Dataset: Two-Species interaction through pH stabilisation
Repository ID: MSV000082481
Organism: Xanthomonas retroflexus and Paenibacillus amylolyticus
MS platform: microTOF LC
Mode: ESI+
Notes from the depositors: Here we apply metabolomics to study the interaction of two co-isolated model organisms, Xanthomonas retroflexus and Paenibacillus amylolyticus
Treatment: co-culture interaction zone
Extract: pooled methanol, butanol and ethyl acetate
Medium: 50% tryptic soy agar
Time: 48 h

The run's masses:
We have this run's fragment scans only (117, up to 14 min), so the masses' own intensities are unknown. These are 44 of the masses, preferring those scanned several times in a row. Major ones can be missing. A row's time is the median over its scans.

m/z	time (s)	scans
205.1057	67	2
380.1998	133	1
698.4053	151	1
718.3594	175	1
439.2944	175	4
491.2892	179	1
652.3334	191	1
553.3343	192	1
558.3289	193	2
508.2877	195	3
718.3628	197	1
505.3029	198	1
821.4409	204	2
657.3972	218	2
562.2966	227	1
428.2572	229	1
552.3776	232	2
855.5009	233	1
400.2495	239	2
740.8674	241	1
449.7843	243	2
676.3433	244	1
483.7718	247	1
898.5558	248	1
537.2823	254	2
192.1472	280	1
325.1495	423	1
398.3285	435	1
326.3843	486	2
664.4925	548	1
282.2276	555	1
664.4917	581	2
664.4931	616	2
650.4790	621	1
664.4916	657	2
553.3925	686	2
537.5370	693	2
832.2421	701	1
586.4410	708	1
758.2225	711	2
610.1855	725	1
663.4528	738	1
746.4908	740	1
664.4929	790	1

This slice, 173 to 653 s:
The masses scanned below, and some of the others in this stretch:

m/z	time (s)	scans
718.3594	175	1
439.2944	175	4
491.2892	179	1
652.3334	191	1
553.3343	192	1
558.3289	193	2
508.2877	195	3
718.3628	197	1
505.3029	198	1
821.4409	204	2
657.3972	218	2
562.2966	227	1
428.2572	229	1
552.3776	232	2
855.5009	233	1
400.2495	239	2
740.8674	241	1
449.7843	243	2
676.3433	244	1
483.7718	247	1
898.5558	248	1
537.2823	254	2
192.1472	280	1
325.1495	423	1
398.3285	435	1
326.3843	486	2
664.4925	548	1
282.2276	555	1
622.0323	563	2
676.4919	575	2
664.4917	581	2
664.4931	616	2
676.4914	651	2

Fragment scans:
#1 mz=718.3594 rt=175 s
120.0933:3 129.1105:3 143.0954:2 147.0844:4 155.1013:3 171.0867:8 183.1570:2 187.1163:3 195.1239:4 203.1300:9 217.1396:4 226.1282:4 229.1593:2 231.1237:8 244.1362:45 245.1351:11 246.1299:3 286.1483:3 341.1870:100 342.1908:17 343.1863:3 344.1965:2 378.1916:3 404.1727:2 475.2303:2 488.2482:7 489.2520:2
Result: Ion formula probably C34H52N7O8S+. Estimated probability 0.58.

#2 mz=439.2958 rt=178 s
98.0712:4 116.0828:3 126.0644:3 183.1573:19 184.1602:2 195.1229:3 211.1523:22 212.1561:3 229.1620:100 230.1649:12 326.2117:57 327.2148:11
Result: Ion formula probably C22H39N4O5+. A better scan would help confirm this. Estimated probability 0.51.
Peaks:
  229.1620 C16H21O+

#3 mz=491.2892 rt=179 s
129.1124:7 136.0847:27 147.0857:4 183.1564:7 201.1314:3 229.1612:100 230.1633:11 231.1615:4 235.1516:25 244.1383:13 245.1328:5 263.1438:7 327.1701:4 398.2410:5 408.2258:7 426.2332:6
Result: Ion formula probably C25H39N4O6+. A better scan would help confirm this. Estimated probability 0.67.
Peaks:
  129.1124 C5H13N4+
  229.1612 C16H21O+
  235.1516 C18H19+
  245.1328 C19H17+
  263.1438 C19H19O+

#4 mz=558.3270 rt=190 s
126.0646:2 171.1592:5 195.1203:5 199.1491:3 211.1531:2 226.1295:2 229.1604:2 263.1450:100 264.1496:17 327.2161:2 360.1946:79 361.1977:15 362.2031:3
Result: [M+H]+ of C29H43N5O6; a weak lead is CC(C)C(N)C(=O)NC(C(=O)N1CCCC1C(=O)N1CCCC1C(=O)NC(Cc1ccccc1)C(=O)O)C(C)C or something close to it. Estimated probability 0.65. Likely class: Polypeptides. A better scan would help confirm this.
Peaks:
  263.1450 C19H19O+
  360.1946 C19H26N3O4+

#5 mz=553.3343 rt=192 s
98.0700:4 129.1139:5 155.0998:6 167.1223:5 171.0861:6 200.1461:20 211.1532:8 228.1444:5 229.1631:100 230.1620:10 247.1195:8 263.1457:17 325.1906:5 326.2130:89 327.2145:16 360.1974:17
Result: The ion is C26H45N6O7+. A better scan would help confirm this. Estimated probability 0.91.
Peaks:
  129.1139 C5H13N4+
  200.1461 C14H18N+
  228.1444 C9H18N5O2+
  230.1620 C9H20N5O2+
  325.1906 C15H25N4O4+

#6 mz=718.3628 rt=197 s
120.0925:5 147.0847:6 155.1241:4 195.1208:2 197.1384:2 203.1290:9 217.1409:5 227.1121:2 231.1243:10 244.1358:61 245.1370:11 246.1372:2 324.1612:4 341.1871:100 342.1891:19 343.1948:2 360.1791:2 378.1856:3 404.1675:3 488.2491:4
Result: Ion formula probably C34H52N7O8S+. Estimated probability 0.58.
Peaks:
  147.0847 C7H15OS+
  217.1409 C7H17N6O2+

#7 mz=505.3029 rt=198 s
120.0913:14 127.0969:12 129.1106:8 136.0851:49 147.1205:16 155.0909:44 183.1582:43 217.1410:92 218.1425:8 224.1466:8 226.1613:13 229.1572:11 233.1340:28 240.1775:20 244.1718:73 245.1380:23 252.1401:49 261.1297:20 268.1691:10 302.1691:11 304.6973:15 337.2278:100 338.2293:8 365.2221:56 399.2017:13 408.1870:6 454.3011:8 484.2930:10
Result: Likely formula C26H40N4O6 ([M+H]+, ion C26H41N4O6+). A better scan would help confirm this. Estimated probability 0.76.
Peaks:
  127.0969 C5H11N4+
  224.1466 C16H18N+
  226.1613 C16H20N+
  233.1340 C18H17+
  240.1775 C17H22N+
  244.1718 C16H22NO+
  245.1380 C12H21O5+
  252.1401 C17H18NO+
  261.1297 C19H17O+

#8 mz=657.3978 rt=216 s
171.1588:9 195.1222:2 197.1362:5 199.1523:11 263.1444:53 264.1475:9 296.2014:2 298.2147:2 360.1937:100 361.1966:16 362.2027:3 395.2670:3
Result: [M+H]+ of C34H52N6O7; probably CC(C)C(N)C(=O)NC(C(=O)NC(C(=O)N1CCCC1C(=O)N1CCCC1C(=O)NC(Cc1ccccc1)C(=O)O)C(C)C)C(C)C or a near isomer. Estimated probability 0.76.
Peaks:
  263.1444 C19H19O+

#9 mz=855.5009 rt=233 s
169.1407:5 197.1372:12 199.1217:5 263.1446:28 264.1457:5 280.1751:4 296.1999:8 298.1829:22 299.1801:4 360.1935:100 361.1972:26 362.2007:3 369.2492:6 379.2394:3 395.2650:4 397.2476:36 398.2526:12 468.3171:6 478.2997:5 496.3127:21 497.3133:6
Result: Likely formula C43H66N8O10 ([M+H]+, ion C43H67N8O10+). Estimated probability 0.72.
Ranked candidates for C43H66N8O10 [M+H]+:
  0.16 CC(C)C(NC(=O)C(NC(=O)C1CCCN1C(=O)C(N)C(C)O)C(C)C)C(=O)NC(C(=O)N1CCCC1C(=O)N1CCCC1C(=O)NC(Cc1ccccc1)C(=O)O)C(C)C
  0.84 not listed

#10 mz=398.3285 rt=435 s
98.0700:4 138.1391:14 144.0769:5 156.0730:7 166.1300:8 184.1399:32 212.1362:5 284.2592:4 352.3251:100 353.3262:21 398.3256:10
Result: Ion formula probably C23H44NO4+. Estimated probability 0.73.
Peaks:
  284.2592 C17H34NO2+
  352.3251 C22H42NO2+ loss of CH2O2
  398.3256 C23H44NO4+ (precursor)

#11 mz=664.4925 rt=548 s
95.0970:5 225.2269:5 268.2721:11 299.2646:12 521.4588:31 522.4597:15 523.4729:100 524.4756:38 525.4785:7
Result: Likely the lipid PE 30:0 (C35H70NO8P, [M+H]+). A better scan would help confirm this. Estimated probability 0.84.
Peaks:
  521.4588 C33H61O4+
  523.4729 C33H63O4+

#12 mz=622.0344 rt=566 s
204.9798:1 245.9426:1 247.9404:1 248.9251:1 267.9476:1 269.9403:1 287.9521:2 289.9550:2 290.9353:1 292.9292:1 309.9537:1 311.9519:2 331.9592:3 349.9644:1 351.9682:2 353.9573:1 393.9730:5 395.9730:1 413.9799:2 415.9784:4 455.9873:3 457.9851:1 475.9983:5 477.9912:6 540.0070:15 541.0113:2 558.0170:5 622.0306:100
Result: Reads as inorganic or metal-containing ion. A better scan would help confirm this. Estimated probability 0.73.

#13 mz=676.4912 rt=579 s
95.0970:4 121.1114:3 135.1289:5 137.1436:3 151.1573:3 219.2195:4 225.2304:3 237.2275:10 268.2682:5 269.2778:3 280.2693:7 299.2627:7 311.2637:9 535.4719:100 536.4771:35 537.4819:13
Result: Ion formula probably C36H71NO8P+. A better scan would help confirm this. Estimated probability 0.81.
Peaks:
  268.2682 C17H34NO+
  535.4719 C34H63O4+

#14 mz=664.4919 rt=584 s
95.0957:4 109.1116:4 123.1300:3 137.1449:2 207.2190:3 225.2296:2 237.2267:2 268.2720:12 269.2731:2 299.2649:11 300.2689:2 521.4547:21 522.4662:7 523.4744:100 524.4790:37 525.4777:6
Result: Likely formula C35H70NO8P ([M+H]+, ion C35H71NO8P+). A better scan would help confirm this. Estimated probability 0.75.
Peaks:
  522.4662 C29H65NO4P+
  523.4744 C33H63O4+

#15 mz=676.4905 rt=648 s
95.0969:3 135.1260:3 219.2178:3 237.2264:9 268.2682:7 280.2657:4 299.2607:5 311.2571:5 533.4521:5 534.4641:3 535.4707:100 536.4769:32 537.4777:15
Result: Ion formula probably C36H71NO8P+. A better scan would help confirm this. Estimated probability 0.76.
Peaks:
  299.2607 C18H35O3+
  311.2571 C19H35O3+

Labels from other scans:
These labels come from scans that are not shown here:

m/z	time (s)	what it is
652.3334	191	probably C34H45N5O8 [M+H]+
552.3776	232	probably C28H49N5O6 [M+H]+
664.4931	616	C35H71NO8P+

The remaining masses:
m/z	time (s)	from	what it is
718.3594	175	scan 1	tentatively C34H52N7O8S+
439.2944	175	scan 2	tentatively C22H39N4O5+
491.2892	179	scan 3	tentatively C25H39N4O6+
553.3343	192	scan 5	probably C26H45N6O7+
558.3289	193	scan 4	tentatively CC(C)C(N)C(=O)NC(C(=O)N1CCCC1C(=O)N1CCCC1C(=O)NC(Cc1ccccc1)C(=O)O)C(C)C or an isomer, C29H43N5O6 [M+H]+
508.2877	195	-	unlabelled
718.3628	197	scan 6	tentatively C34H52N7O8S+
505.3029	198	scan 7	probably C26H40N4O6 [M+H]+
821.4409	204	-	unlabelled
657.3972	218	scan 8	likely CC(C)C(N)C(=O)NC(C(=O)NC(C(=O)N1CCCC1C(=O)N1CCCC1C(=O)NC(Cc1ccccc1)C(=O)O)C(C)C)C(C)C or an isomer, C34H52N6O7 [M+H]+
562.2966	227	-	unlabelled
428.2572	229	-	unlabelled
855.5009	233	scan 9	probably C43H66N8O10 [M+H]+
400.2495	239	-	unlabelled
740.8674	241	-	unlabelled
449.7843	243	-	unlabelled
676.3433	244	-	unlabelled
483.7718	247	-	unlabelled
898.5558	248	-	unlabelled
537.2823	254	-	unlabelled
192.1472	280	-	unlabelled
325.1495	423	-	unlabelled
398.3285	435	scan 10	tentatively C23H44NO4+
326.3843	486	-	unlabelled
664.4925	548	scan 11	likely PE 30:0, C35H70NO8P [M+H]+
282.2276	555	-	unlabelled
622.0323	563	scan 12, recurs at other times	probably an inorganic or metal-containing ion (perhaps background, or a peak's tail)
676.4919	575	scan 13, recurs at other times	tentatively C36H71NO8P+ (perhaps background, or a peak's tail)
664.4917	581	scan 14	probably C35H70NO8P [M+H]+
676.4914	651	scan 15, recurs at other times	tentatively C36H71NO8P+ (perhaps background, or a peak's tail)